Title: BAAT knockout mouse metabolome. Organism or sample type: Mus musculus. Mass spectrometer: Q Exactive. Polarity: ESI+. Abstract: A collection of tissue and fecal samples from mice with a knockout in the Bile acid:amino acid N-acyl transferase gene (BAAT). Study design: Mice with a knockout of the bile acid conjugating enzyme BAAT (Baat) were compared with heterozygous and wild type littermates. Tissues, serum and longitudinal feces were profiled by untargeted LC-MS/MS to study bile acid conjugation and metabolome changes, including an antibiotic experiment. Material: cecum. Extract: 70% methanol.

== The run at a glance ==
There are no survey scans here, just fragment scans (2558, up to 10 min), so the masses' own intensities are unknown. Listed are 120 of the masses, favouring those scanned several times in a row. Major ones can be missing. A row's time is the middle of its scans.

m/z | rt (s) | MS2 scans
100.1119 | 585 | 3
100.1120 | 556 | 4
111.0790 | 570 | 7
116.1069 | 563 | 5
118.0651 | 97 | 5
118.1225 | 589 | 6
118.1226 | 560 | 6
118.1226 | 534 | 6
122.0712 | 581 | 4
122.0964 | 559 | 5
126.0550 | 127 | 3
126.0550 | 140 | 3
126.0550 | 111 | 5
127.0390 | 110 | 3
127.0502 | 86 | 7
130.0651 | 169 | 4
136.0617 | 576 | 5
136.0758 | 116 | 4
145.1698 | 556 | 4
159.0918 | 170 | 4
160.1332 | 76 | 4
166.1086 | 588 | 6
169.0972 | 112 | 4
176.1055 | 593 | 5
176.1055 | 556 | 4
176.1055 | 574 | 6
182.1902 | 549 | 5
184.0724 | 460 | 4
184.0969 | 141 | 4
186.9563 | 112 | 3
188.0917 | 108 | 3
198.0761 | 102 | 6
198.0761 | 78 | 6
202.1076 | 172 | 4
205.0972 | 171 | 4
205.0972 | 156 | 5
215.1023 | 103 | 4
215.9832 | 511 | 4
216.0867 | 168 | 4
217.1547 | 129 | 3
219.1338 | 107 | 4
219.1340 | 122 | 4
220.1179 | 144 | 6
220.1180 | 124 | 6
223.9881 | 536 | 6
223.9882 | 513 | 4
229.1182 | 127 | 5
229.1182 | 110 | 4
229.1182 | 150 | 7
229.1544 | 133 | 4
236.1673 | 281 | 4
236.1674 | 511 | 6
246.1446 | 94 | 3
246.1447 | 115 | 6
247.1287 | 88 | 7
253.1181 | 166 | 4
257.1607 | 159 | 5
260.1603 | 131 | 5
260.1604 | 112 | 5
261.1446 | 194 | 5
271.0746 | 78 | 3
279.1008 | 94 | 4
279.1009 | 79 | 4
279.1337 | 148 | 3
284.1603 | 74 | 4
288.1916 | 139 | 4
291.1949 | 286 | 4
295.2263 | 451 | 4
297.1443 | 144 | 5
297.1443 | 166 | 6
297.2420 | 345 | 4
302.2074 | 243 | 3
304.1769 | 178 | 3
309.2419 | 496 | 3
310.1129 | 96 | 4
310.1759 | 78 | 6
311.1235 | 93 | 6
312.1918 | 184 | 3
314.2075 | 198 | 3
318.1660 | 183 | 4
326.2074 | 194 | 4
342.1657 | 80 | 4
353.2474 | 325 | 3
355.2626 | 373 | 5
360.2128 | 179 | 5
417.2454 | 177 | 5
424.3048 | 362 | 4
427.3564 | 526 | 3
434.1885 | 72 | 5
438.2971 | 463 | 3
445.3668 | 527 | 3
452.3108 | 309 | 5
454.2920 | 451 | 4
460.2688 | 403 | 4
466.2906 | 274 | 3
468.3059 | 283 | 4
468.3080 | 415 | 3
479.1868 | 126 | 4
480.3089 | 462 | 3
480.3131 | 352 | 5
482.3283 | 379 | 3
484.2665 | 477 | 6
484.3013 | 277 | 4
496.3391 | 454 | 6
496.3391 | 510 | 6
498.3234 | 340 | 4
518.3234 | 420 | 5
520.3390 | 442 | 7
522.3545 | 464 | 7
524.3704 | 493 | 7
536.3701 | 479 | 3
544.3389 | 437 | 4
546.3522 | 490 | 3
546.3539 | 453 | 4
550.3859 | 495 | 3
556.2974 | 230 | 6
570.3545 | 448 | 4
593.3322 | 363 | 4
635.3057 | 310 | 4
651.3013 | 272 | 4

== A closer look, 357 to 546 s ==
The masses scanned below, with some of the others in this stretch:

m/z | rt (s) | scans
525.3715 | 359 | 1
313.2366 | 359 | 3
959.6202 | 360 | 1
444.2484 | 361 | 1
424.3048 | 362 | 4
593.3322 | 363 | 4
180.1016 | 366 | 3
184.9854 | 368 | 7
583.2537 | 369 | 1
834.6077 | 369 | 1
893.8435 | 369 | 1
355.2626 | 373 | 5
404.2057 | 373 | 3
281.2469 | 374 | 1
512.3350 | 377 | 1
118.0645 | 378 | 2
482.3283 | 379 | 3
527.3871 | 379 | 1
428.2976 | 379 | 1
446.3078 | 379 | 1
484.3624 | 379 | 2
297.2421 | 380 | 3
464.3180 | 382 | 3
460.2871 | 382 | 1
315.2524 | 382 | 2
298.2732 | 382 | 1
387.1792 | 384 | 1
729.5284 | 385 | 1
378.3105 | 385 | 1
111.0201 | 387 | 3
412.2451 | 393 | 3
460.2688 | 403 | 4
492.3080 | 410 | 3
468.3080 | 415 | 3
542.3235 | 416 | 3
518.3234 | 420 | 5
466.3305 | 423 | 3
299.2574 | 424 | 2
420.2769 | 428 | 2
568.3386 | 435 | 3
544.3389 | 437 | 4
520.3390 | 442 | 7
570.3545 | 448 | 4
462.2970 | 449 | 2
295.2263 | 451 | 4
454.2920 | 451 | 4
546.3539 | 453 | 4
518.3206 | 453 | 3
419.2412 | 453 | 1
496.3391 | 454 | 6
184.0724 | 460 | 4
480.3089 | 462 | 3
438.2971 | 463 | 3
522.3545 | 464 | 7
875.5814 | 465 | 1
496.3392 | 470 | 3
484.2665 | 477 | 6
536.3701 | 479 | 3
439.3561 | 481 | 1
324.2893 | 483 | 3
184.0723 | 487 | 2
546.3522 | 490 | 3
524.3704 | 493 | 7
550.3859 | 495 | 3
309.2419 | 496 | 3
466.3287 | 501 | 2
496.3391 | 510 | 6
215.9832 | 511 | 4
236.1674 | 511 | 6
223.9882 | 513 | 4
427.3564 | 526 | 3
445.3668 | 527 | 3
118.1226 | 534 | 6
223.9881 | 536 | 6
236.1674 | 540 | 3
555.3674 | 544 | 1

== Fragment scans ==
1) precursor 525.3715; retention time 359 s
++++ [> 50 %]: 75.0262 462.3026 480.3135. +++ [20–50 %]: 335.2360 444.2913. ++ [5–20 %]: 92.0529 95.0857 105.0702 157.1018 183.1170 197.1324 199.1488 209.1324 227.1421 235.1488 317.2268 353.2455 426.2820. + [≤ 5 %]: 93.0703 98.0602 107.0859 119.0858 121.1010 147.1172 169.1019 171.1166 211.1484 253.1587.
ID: Neutral losses: C2H7N to 480.3135. Formula candidates: C29H53N2O4S+ 0.61. Assuming C29H53N2O4S+: fragments: 480.3135 C27H46NO4S+, 462.3026 C27H44NO3S+, 444.2913 C27H42NO2S+, 426.2820 C27H40NOS+, 353.2455 C16H37N2O4S+, 335.2360 C16H35N2O3S+, 235.1488 C18H19+, 227.1421 C16H19O+, 211.1484 C16H19+, 199.1488 C15H19+, 197.1324 C15H17+, 183.1170 C14H15+, 157.1018 C12H13+, 147.1172 C11H15+, 119.0858 C9H11+, 105.0702 C8H9+, 98.0602 C5H8NO+, 95.0857 C7H11+, 93.0703 C7H9+, 92.0529 C3H10NS+, 75.0262 C3H7S+. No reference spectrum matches.

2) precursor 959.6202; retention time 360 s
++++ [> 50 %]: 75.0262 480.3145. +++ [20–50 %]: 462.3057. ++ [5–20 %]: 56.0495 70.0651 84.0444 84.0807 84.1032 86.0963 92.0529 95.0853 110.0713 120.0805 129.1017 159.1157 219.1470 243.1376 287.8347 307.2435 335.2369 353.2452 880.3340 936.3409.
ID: Tentative composition C54H91N2O8S2+. (p = 0.88). Likely class: Steroids and steroid derivatives. This ion alone may not settle the call.
Peak formulas, by exact mass:
480.3145 = C27H46NO4S+
353.2452 = C16H37N2O4S+
243.1376 = C16H19O2+
159.1157 = C12H15+
129.1017 = C6H13N2O+
120.0805 = C8H10N+
95.0853 = C7H11+
92.0529 = C3H10NS+
86.0963 = C5H12N+
84.0807 = C5H10N+
84.0444 = C4H6NO+
75.0262 = C3H7S+
70.0651 = C4H8N+
56.0495 = C3H6N+

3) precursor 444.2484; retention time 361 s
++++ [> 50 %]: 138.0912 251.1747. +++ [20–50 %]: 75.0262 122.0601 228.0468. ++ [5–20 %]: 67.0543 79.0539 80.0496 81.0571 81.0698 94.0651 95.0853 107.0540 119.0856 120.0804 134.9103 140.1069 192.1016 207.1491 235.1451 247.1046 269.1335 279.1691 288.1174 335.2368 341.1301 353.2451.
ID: Fragments with one fitting formula: 140.1069 C8H14NO+, 138.0912 C8H12NO+, 122.0601 C7H8NO+, 120.0804 C8H10N+, 119.0856 C9H11+, 95.0853 C7H11+, 94.0651 C6H8N+, 81.0698 C6H9+, 80.0496 C5H6N+, 79.0539 C6H7+, 67.0543 C5H7+. No formula scored well. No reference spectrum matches.

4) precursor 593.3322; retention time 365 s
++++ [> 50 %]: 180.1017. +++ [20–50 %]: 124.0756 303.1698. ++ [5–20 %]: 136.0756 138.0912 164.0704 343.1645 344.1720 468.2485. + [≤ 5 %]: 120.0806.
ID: [M+H]+ of C33H44N4O6, probably Urobilinogen, CCC1=C(C)C(Cc2[nH]c(Cc3[nH]c(CC4NC(=O)C(C)=C4CC)c(C)c3CCC(=O)O)c(CCC(=O)O)c2C)NC1=O. (p = 0.71). Likely class: Tetrapyrroles and derivatives.
Peak formulas, by exact mass:
468.2485 = C26H34N3O5+ (C7H11NO lost)
343.1645 = C19H23N2O4+
303.1698 = C17H23N2O3+
180.1017 = C10H14NO2+
164.0704 = C9H10NO2+
138.0912 = C8H12NO+
136.0756 = C8H10NO+
124.0756 = C7H10NO+
120.0806 = C8H10N+
Ranked candidates for C33H44N4O6 [M+H]+:
71% Urobilinogen, CCC1=C(C)C(Cc2[nH]c(Cc3[nH]c(CC4NC(=O)C(C)=C4CC)c(C)c3CCC(=O)O)c(CCC(=O)O)c2C)NC1=O
6% CCC1=C(C)C(Cc2[nH]c(Cc3[nH]c(CC4NC(=O)C(CC)=C4C)c(C)c3CCC(=O)O)c(CCC(=O)O)c2C)NC1=O
23% something else

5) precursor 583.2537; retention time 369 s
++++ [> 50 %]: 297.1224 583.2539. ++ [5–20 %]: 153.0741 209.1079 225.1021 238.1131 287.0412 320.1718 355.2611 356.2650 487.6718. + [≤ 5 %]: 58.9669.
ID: Likely formula C33H34N4O6 ([M+H]+, ion C33H35N4O6+). (p = 0.86).
Peak formulas, by exact mass:
583.2539 = C33H35N4O6+ (precursor)
297.1224 = C17H17N2O3+
287.0412 = C12H7N4O5+
225.1021 = C14H13N2O+
209.1079 = C14H13N2+

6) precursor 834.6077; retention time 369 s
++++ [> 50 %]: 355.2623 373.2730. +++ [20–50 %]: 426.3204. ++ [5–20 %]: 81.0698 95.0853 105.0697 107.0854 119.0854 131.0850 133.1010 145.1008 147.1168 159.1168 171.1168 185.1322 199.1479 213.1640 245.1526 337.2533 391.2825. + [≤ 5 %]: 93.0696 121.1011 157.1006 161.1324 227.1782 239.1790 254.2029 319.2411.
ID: Tentatively cholic acid, CC(CCC(=O)O)C1CCC2C3C(O)CC4CC(O)CCC4(C)C3CC(O)C12C (C24H40O5, [2M+NH4]+). (p = 0.51). Likely class: Steroids and steroid derivatives. This ion alone may not settle the call.
Peak formulas, by exact mass:
426.3204 = C24H44NO5+
391.2825 = C24H39O4+
373.2730 = C24H37O3+
355.2623 = C24H35O2+
337.2533 = C24H33O+
319.2411 = C24H31+
245.1526 = C16H21O2+
239.1790 = C18H23+
227.1782 = C17H23+
213.1640 = C16H21+
199.1479 = C15H19+
185.1322 = C14H17+
171.1168 = C13H15+
161.1324 = C12H17+
159.1168 = C12H15+
157.1006 = C12H13+
147.1168 = C11H15+
145.1008 = C11H13+
133.1010 = C10H13+
131.0850 = C10H11+
121.1011 = C9H13+
119.0854 = C9H11+
107.0854 = C8H11+
105.0697 = C8H9+
95.0853 = C7H11+
93.0696 = C7H9+
81.0698 = C6H9+

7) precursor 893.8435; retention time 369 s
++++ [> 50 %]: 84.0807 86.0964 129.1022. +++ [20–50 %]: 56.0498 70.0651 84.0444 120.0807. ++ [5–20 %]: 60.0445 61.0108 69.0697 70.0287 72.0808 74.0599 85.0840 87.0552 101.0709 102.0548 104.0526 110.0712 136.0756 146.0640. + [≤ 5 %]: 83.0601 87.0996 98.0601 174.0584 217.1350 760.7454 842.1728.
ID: Fragments with one fitting formula: 136.0756 C8H10NO+, 129.1022 C6H13N2O+, 120.0807 C8H10N+, 110.0712 C5H8N3+, 102.0548 C4H8NO2+, 101.0709 C4H9N2O+, 87.0552 C3H7N2O+, 86.0964 C5H12N+, 84.0807 C5H10N+, 84.0444 C4H6NO+, 74.0599 C3H8NO+, 72.0808 C4H10N+, 70.0651 C4H8N+, 70.0287 C3H4NO+, 69.0697 C5H9+, 60.0445 C2H6NO+, 56.0498 C3H6N+. Possible markers: 120.0807 (phenylalanine immonium), 110.0712 (histidine immonium), 86.0964 (leucine or isoleucine immonium). No formula scored well. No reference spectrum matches.

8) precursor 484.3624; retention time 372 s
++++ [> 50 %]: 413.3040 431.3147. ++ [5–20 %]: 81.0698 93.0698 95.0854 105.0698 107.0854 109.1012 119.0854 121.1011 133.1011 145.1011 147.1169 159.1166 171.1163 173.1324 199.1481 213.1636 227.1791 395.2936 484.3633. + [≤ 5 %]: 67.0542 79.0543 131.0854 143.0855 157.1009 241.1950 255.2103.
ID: Likely formula C27H46O6 ([M+NH4]+, ion C27H50NO6+). (p = 0.98). Likely class: Steroids and steroid derivatives.
Peak formulas, by exact mass:
484.3633 = C27H50NO6+ (precursor)
431.3147 = C27H43O4+ (2 H2O + NH3 lost)
413.3040 = C27H41O3+
395.2936 = C27H39O2+
255.2103 = C19H27+
241.1950 = C18H25+
227.1791 = C17H23+
213.1636 = C16H21+
199.1481 = C15H19+
173.1324 = C13H17+
171.1163 = C13H15+
159.1166 = C12H15+
157.1009 = C12H13+
147.1169 = C11H15+
145.1011 = C11H13+
143.0855 = C11H11+
133.1011 = C10H13+
131.0854 = C10H11+
121.1011 = C9H13+
119.0854 = C9H11+
109.1012 = C8H13+
107.0854 = C8H11+
105.0698 = C8H9+
95.0854 = C7H11+
93.0698 = C7H9+
81.0698 = C6H9+
79.0543 = C6H7+
67.0542 = C5H7+
Ranked candidates for C27H46O6 [M+NH4]+:
16% CC(CCC(O)C(C)C(=O)O)C1CCC2C3C(O)CC4CC(O)CCC4(C)C3CC(O)C12C
15% CC(CCCC(CO)C(=O)O)C1CCC2C3C(O)CC4CC(O)CCC4(C)C3CC(O)C12C
9% CC(CC(O)CC(C)C1CCC2C3C(O)CC4CC(O)CCC4(C)C3CC(O)C12C)C(=O)O
4% CC(CCCC(C)C1CCC2C3C(O)C(O)C4CC(O)CCC4(C)C3CC(O)C12C)C(=O)O
3% CC(CCC(O)C(C)C1CCC2C3C(O)CC4CC(O)CCC4(C)C3CC(O)C12C)C(=O)O
53% something else

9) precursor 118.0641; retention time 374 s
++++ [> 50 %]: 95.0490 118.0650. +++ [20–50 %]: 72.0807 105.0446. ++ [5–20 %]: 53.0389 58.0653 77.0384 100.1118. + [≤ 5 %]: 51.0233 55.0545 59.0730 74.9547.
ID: Fragments with one fitting formula: 77.0384 C6H5+, 55.0545 C4H7+, 53.0389 C4H5+. No formula scored well. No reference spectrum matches.

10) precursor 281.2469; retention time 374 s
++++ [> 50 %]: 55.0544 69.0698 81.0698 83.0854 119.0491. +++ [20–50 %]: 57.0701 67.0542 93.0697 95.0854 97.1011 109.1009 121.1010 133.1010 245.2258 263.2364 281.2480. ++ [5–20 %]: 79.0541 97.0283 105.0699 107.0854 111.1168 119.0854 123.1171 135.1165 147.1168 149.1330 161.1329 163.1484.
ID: Ion formula C18H33O2+; adduct and structure open. (p = 1.00). Likely class: Fatty Acyls.
Peak formulas, by exact mass:
281.2480 = C18H33O2+ (precursor)
263.2364 = C18H31O+ (H2O lost)
245.2258 = C18H29+ (2 H2O lost)
163.1484 = C12H19+ (C6H14O2 lost)
149.1330 = C11H17+ (C7H16O2 lost)
147.1168 = C11H15+
135.1165 = C10H15+ (C8H18O2 lost)
133.1010 = C10H13+
123.1171 = C9H15+ (C9H18O2 lost)
121.1010 = C9H13+ (C9H20O2 lost)
119.0854 = C9H11+
111.1168 = C8H15+ (C10H18O2 lost)
109.1009 = C8H13+ (C10H20O2 lost)
107.0854 = C8H11+ (C10H22O2 lost)
105.0699 = C8H9+
97.1011 = C7H13+ (C11H20O2 lost)
97.0283 = C5H5O2+ (C13H28 lost)
95.0854 = C7H11+ (C11H22O2 lost)
93.0697 = C7H9+ (C11H24O2 lost)
83.0854 = C6H11+ (C12H22O2 lost)
81.0698 = C6H9+
79.0541 = C6H7+
69.0698 = C5H9+
67.0542 = C5H7+
57.0701 = C4H9+
55.0544 = C4H7+

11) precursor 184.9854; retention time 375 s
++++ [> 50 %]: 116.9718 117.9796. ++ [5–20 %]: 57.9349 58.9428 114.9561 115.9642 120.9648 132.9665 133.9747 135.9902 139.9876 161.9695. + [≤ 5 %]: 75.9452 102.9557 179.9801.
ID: Likely inorganic or metal-containing ion. (p = 0.80)

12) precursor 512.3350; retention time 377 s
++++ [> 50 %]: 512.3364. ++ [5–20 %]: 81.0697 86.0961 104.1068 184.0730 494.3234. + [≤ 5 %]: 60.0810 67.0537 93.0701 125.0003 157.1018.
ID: A weak lead: LPC 16:0;O, C24H50NO8P, [M+H]+. (p = 0.96).
Peak formulas, by exact mass:
512.3364 = C24H51NO8P+ (precursor)
494.3234 = C24H49NO7P+ (H2O lost)
184.0730 = C5H15NO4P+
157.1018 = C12H13+
125.0003 = C2H6O4P+
104.1068 = C5H14NO+
93.0701 = C7H9+
86.0961 = C5H12N+
81.0697 = C6H9+
67.0537 = C5H7+
60.0810 = C3H10N+

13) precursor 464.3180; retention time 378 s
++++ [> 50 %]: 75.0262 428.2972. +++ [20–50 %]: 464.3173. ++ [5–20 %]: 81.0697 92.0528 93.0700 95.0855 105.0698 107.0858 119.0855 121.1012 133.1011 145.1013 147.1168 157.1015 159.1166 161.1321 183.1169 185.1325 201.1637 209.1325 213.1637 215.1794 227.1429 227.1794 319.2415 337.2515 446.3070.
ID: Tentative composition C27H46NO3S+. (p = 0.89). Likely class: Steroids and steroid derivatives.
Peak formulas, by exact mass:
464.3173 = C27H46NO3S+ (precursor)
446.3070 = C27H44NO2S+ (H2O lost)
428.2972 = C27H42NOS+ (2 H2O lost)
337.2515 = C24H33O+
319.2415 = C24H31+
227.1794 = C17H23+
227.1429 = C16H19O+
215.1794 = C16H23+
213.1637 = C16H21+
209.1325 = C16H17+
201.1637 = C15H21+
185.1325 = C14H17+
183.1169 = C14H15+
161.1321 = C12H17+
159.1166 = C12H15+
157.1015 = C12H13+
147.1168 = C11H15+
145.1013 = C11H13+
133.1011 = C10H13+
121.1012 = C9H13+
119.0855 = C9H11+
107.0858 = C8H11+
105.0698 = C8H9+
95.0855 = C7H11+
93.0700 = C7H9+
92.0528 = C3H10NS+
81.0697 = C6H9+
75.0262 = C3H7S+

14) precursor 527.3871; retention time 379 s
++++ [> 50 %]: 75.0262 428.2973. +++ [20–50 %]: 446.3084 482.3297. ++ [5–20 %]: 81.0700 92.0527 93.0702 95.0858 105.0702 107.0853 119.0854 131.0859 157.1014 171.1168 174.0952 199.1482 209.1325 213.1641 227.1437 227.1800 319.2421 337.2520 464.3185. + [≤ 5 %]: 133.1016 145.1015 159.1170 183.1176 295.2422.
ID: Likely formula C29H51NO4S ([M+NH4]+, ion C29H55N2O4S+). (p = 0.74). Likely class: Steroids and steroid derivatives.
Peak formulas, by exact mass:
482.3297 = C27H48NO4S+ (C2H7N lost)
464.3185 = C27H46NO3S+
446.3084 = C27H44NO2S+
428.2973 = C27H42NOS+
337.2520 = C16H37N2O3S+ (C13H18O lost)
319.2421 = C16H35N2O2S+
227.1800 = C17H23+
227.1437 = C16H19O+
213.1641 = C16H21+
199.1482 = C15H19+
174.0952 = C8H16NOS+
171.1168 = C13H15+
159.1170 = C12H15+
157.1014 = C12H13+
145.1015 = C11H13+
133.1016 = C10H13+
131.0859 = C10H11+
119.0854 = C9H11+
107.0853 = C8H11+
105.0702 = C8H9+
95.0858 = C7H11+
93.0702 = C7H9+
92.0527 = C3H10NS+
81.0700 = C6H9+
75.0262 = C3H7S+

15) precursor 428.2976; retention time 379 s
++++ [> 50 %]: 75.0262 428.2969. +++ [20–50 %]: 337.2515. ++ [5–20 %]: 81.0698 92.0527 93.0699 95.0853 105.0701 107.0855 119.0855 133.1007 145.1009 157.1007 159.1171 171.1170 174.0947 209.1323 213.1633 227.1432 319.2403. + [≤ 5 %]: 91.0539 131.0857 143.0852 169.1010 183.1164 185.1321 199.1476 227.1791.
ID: Tentative composition C27H42NOS+. (p = 0.51).
Peak formulas, by exact mass:
428.2969 = C27H42NOS+ (precursor)
337.2515 = C24H33O+ (C3H9NS lost)
227.1791 = C17H23+
227.1432 = C16H19O+
213.1633 = C16H21+
209.1323 = C16H17+
199.1476 = C15H19+
185.1321 = C14H17+
183.1164 = C14H15+
174.0947 = C8H16NOS+
171.1170 = C13H15+
169.1010 = C13H13+
159.1171 = C12H15+
157.1007 = C12H13+
145.1009 = C11H13+
143.0852 = C11H11+
133.1007 = C10H13+
131.0857 = C10H11+
119.0855 = C9H11+
107.0855 = C8H11+
105.0701 = C8H9+
95.0853 = C7H11+
93.0699 = C7H9+
92.0527 = C3H10NS+
91.0539 = C7H7+
81.0698 = C6H9+
75.0262 = C3H7S+
Ranked candidates for C27H45NO3S [M+H-2H2O]+:
19% CSCCNC(=O)CCC(C)C1CCC2C3C=CC4CC(O)CCC4(C)C3CC(O)C12C (in silico)
81% something else

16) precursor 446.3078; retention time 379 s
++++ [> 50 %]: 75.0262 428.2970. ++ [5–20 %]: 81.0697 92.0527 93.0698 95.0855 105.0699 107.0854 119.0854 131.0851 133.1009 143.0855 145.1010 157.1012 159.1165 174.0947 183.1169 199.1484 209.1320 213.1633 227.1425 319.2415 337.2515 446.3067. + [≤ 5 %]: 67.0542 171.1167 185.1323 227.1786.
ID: Tentative composition C27H44NO2S+. (p = 0.82).
Peak formulas, by exact mass:
446.3067 = C27H44NO2S+ (precursor)
428.2970 = C27H42NOS+ (H2O lost)
337.2515 = C24H33O+
319.2415 = C24H31+
227.1425 = C16H19O+
213.1633 = C16H21+
209.1320 = C16H17+
199.1484 = C15H19+
185.1323 = C14H17+
183.1169 = C14H15+
174.0947 = C8H16NOS+
171.1167 = C13H15+
159.1165 = C12H15+
157.1012 = C12H13+
145.1010 = C11H13+
143.0855 = C11H11+
133.1009 = C10H13+
131.0851 = C10H11+
119.0854 = C9H11+
107.0854 = C8H11+
105.0699 = C8H9+
95.0855 = C7H11+
93.0698 = C7H9+
92.0527 = C3H10NS+
81.0697 = C6H9+
75.0262 = C3H7S+
67.0542 = C5H7+

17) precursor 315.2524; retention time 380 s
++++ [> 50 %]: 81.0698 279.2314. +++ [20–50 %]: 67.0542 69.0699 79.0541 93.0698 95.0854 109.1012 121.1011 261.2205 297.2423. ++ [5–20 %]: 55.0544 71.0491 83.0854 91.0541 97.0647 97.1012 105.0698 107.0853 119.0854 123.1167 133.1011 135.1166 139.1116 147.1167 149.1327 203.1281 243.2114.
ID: A weak lead: FA 18:1;O2, C18H34O4, [M+H]+. (p = 0.55).
Peak formulas, by exact mass:
297.2423 = C18H33O3+ (H2O lost)
279.2314 = C18H31O2+ (2 H2O lost)
261.2205 = C18H29O+ (3 H2O lost)
243.2114 = C18H27+
203.1281 = C10H19O4+ (C8H16 lost)
149.1327 = C11H17+
147.1167 = C11H15+
139.1116 = C9H15O+ (C9H20O3 lost)
135.1166 = C10H15+
133.1011 = C10H13+
123.1167 = C9H15+ (C9H20O4 lost)
121.1011 = C9H13+
119.0854 = C9H11+
109.1012 = C8H13+
107.0853 = C8H11+
105.0698 = C8H9+
97.1012 = C7H13+
97.0647 = C6H9O+
95.0854 = C7H11+
93.0698 = C7H9+
91.0541 = C7H7+
83.0854 = C6H11+
81.0698 = C6H9+
79.0541 = C6H7+
71.0491 = C4H7O+
69.0699 = C5H9+
67.0542 = C5H7+
55.0544 = C4H7+

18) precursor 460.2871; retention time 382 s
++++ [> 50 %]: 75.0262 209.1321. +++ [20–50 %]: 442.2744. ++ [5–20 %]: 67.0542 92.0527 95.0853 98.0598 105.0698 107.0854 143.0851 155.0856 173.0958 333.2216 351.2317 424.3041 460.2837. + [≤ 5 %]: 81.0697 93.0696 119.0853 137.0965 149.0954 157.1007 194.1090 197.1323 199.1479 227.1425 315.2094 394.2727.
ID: Tentative composition C27H42NO3S+. This ion alone may not settle the call. (p = 0.70).
Peak formulas, by exact mass:
460.2837 = C27H42NO3S+ (precursor)
394.2727 = C26H36NO2+
351.2317 = C24H31O2+
333.2216 = C24H29O+
315.2094 = C24H27+
227.1425 = C16H19O+
209.1321 = C16H17+
173.0958 = C12H13O+
155.0856 = C12H11+
149.0954 = C10H13O+
143.0851 = C11H11+
107.0854 = C8H11+
105.0698 = C8H9+
98.0598 = C5H8NO+
95.0853 = C7H11+
92.0527 = C3H10NS+
75.0262 = C3H7S+
67.0542 = C5H7+

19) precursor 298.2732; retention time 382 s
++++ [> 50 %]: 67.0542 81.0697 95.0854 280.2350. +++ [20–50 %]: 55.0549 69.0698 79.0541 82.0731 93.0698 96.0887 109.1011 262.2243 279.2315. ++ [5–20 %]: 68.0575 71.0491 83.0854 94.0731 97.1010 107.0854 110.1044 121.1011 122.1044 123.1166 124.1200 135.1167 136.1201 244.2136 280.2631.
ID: Ion formula C18H36NO2+; adduct and structure open. (p = 0.97).
Peak formulas, by exact mass:
280.2631 = C18H34NO+ (H2O lost)
135.1167 = C10H15+
123.1166 = C9H15+ (C9H21NO2 lost)
121.1011 = C9H13+
109.1011 = C8H13+ (C10H23NO2 lost)
107.0854 = C8H11+
97.1010 = C7H13+
95.0854 = C7H11+
93.0698 = C7H9+
83.0854 = C6H11+
81.0697 = C6H9+
79.0541 = C6H7+
71.0491 = C4H7O+
69.0698 = C5H9+
67.0542 = C5H7+
55.0549 = C4H7+

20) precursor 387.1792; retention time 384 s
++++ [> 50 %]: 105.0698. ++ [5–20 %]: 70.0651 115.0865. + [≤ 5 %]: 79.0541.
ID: Fragments with one fitting formula: 115.0865 C5H11N2O+, 105.0698 C8H9+, 70.0651 C4H8N+. Possible markers: 70.0651 (proline immonium). No formula scored well. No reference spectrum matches.

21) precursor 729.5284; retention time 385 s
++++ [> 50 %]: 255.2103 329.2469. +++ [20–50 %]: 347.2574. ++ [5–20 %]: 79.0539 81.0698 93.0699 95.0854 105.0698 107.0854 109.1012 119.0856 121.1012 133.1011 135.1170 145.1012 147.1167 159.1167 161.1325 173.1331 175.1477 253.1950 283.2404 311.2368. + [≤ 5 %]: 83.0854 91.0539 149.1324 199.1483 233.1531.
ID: Tentative composition C44H73O8+. (p = 0.67). Likely class: Steroids and steroid derivatives.
Peak formulas, by exact mass:
347.2574 = C22H35O3+
329.2469 = C22H33O2+
311.2368 = C22H31O+
255.2103 = C19H27+
253.1950 = C19H25+
233.1531 = C15H21O2+
199.1483 = C15H19+
175.1477 = C13H19+
173.1331 = C13H17+
161.1325 = C12H17+
159.1167 = C12H15+
149.1324 = C11H17+
147.1167 = C11H15+
145.1012 = C11H13+
135.1170 = C10H15+
133.1011 = C10H13+
121.1012 = C9H13+
119.0856 = C9H11+
109.1012 = C8H13+
107.0854 = C8H11+
105.0698 = C8H9+
95.0854 = C7H11+
93.0699 = C7H9+
91.0539 = C7H7+
81.0698 = C6H9+
79.0539 = C6H7+

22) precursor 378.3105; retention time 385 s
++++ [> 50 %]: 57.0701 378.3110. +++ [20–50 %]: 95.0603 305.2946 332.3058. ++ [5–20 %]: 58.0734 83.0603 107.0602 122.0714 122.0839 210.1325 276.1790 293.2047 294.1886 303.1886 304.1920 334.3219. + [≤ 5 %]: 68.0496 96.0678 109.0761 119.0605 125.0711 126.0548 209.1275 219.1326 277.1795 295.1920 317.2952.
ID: Tentative composition C22H40N3O2+. (p = 0.87). Likely class: Carboxylic acids and derivatives. A better scan would help confirm this.
Peak formulas, by exact mass:
378.3110 = C22H40N3O2+ (precursor)
334.3219 = C21H40N3+ (CO2 lost)
332.3058 = C21H38N3+ (CH2O2 lost)
317.2952 = C21H37N2+ (CH3NO2 lost)
305.2946 = C20H37N2+ (C2H3NO2 lost)
209.1275 = C11H17N2O2+ (C11H23N lost)
126.0548 = C6H8NO2+
125.0711 = C6H9N2O+
122.0714 = C6H8N3+
119.0605 = C7H7N2+
109.0761 = C6H9N2+
107.0602 = C6H7N2+
95.0603 = C5H7N2+
83.0603 = C4H7N2+
68.0496 = C4H6N+
57.0701 = C4H9+
Ranked candidates for C22H39N3O2 [M+H]+:
6% CCCCCCC=CCCCCCCCCNC(Cc1cnc[nH]1)C(=O)O (in silico)
5% CCCCCCCCCCCCCCCC1NC(C(=O)O)Cc2[nH]cnc21 (in silico)
89% something else

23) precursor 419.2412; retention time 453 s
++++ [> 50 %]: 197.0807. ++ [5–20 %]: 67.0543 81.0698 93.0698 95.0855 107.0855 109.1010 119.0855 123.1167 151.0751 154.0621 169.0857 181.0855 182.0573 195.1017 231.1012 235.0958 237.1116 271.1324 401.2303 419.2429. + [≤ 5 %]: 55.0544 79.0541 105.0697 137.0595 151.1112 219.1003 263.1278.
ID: Likely formula C24H34O6 ([M+H]+, ion C24H35O6+). (p = 0.86). Likely class: Prenol lipids.
Peak formulas, by exact mass:
419.2429 = C24H35O6+ (precursor)
401.2303 = C24H33O5+ (H2O lost)
271.1324 = C17H19O3+ (C7H16O3 lost)
263.1278 = C15H19O4+ (C9H16O2 lost)
237.1116 = C13H17O4+ (C11H18O2 lost)
235.0958 = C13H15O4+ (C11H20O2 lost)
231.1012 = C14H15O3+ (C10H20O3 lost)
197.0807 = C10H13O4+
195.1017 = C11H15O3+
181.0855 = C10H13O3+
169.0857 = C9H13O3+
151.1112 = C10H15O+
151.0751 = C9H11O2+
123.1167 = C9H15+
119.0855 = C9H11+
109.1010 = C8H13+
107.0855 = C8H11+
105.0697 = C8H9+
95.0855 = C7H11+
93.0698 = C7H9+
81.0698 = C6H9+
79.0541 = C6H7+
67.0543 = C5H7+
55.0544 = C4H7+
Ranked candidates for C24H34O6 [M+H]+:
11% COC1=C(OC)C(=O)C(CC=C(C)CCC=C(C)CCCC(C)C(=O)O)=C(C)C1=O (in silico)
89% something else

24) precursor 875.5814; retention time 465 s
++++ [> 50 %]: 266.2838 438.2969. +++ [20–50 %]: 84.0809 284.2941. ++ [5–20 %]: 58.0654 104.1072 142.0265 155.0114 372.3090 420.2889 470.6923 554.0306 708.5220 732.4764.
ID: The ion at 438.2969 would be the monomer if this is a proton-bound dimer. Fragments with one fitting formula: 104.1072 C5H14NO+, 84.0809 C5H10N+, 58.0654 C3H8N+. Possible markers: 84.0809 (lysine or pipecolate immonium). No formula scored well. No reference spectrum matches.

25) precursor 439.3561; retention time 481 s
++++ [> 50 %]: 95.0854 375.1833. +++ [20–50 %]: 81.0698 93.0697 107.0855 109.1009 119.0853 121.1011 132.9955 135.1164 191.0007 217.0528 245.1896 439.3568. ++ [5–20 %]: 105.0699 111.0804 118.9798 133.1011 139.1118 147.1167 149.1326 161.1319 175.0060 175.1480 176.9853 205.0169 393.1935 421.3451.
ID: Ion formula C30H47O2+; adduct and structure open. (p = 0.98).
Peak formulas, by exact mass:
439.3568 = C30H47O2+ (precursor)
421.3451 = C30H45O+ (H2O lost)
245.1896 = C17H25O+ (C13H22O lost)
175.1480 = C13H19+
161.1319 = C12H17+
149.1326 = C11H17+
147.1167 = C11H15+
139.1118 = C9H15O+
135.1164 = C10H15+
133.1011 = C10H13+
121.1011 = C9H13+
119.0853 = C9H11+
111.0804 = C7H11O+
109.1009 = C8H13+
107.0855 = C8H11+
105.0699 = C8H9+
95.0854 = C7H11+
93.0697 = C7H9+
81.0698 = C6H9+

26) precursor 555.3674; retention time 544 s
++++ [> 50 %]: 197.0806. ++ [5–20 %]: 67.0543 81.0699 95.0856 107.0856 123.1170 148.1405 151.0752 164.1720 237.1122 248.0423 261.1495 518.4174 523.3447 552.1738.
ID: Tentative composition C34H51O6+. (p = 0.66).
Peak formulas, by exact mass:
237.1122 = C13H17O4+
197.0806 = C10H13O4+
151.0752 = C9H11O2+
123.1170 = C9H15+
107.0856 = C8H11+
95.0856 = C7H11+
81.0699 = C6H9+
67.0543 = C5H7+

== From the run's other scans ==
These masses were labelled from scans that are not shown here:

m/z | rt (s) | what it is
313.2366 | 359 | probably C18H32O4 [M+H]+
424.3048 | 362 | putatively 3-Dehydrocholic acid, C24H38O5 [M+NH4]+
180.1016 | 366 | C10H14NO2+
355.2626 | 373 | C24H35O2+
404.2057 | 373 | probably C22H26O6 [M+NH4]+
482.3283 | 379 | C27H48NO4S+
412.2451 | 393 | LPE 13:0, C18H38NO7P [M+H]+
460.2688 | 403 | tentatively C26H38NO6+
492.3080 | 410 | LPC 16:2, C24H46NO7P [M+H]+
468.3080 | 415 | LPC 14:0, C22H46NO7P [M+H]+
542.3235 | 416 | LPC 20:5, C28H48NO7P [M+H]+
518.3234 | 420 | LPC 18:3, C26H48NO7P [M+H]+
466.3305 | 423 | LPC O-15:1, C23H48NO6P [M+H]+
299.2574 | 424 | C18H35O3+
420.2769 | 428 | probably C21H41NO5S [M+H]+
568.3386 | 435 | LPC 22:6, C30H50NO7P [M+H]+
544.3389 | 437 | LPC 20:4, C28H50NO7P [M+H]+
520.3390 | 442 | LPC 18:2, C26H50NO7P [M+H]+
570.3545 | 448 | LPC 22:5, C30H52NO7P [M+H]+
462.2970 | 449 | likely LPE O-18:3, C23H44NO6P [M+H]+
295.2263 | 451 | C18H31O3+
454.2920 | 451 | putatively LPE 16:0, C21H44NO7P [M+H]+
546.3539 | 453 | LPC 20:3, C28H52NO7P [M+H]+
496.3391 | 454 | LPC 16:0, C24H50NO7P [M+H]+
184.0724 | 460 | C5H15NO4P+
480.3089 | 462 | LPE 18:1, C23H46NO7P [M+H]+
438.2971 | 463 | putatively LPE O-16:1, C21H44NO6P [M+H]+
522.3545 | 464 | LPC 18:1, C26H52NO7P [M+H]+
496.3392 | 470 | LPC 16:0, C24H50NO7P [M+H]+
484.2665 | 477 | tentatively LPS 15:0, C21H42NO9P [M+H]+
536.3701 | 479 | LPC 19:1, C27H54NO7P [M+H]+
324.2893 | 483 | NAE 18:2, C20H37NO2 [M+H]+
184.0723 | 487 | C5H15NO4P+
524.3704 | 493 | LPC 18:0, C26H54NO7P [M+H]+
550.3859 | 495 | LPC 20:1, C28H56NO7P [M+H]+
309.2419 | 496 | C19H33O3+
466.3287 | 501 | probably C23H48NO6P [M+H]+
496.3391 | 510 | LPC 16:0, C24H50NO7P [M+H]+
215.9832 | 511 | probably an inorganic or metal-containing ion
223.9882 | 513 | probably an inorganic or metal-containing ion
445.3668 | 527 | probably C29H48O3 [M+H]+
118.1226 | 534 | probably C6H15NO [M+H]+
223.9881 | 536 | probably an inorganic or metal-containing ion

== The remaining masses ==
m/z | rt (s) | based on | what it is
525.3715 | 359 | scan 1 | unlabelled
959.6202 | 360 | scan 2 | tentatively C54H91N2O8S2+
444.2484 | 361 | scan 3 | unlabelled
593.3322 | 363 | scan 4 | likely Urobilinogen, C33H44N4O6 [M+H]+
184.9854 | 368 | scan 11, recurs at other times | probably an inorganic or metal-containing ion (perhaps background, or a peak's tail)
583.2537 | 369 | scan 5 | probably C33H34N4O6 [M+H]+
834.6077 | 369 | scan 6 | tentatively cholic acid, C24H40O5 [2M+NH4]+
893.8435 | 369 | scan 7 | unlabelled
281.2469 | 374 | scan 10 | C18H33O2+
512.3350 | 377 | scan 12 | tentatively LPC 16:0;O, C24H50NO8P [M+H]+
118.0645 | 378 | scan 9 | unlabelled
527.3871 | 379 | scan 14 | probably C29H51NO4S [M+NH4]+
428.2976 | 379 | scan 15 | tentatively C27H42NOS+
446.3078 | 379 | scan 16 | tentatively C27H44NO2S+
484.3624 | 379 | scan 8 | probably C27H46O6 [M+NH4]+
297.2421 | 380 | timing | probably [M+H-H2O]+ of the molecule that gives 315.2524 (tentatively FA 18:1;O2)
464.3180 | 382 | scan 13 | tentatively C27H46NO3S+
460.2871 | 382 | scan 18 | tentatively C27H42NO3S+
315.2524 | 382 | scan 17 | tentatively FA 18:1;O2, C18H34O4 [M+H]+
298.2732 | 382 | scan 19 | C18H36NO2+
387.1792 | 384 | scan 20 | unlabelled
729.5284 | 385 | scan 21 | tentatively C44H73O8+
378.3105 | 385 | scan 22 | tentatively C22H40N3O2+
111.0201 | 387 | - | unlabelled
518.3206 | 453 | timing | probably [M+Na]+ of the molecule that gives 496.3391 (LPC 16:0)
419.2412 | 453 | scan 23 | probably C24H34O6 [M+H]+
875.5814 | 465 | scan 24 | unlabelled
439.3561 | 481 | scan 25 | C30H47O2+
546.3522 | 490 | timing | probably [M+Na]+ of the molecule that gives 524.3704 (LPC 18:0)
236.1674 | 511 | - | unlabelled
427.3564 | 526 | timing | probably [M+H-H2O]+ of the molecule that gives 445.3668 (C29H48O3)
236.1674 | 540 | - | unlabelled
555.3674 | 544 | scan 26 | tentatively C34H51O6+

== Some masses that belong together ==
- At 382 s, 2 masses probably come from one molecule, tentatively FA 18:1;O2 (C18H34O4): 315.2524 [M+H]+ and 297.2421 [M+H-H2O]+.
- At 454 s, 2 masses probably come from one molecule, LPC 16:0 (C24H50NO7P): 496.3391 [M+H]+ and 518.3206 [M+Na]+.
- At 493 s, 2 masses probably come from one molecule, LPC 18:0 (C26H54NO7P): 524.3704 [M+H]+ and 546.3522 [M+Na]+.
- At 527 s, 2 masses probably come from one molecule, C29H48O3: 445.3668 [M+H]+ and 427.3564 [M+H-H2O]+.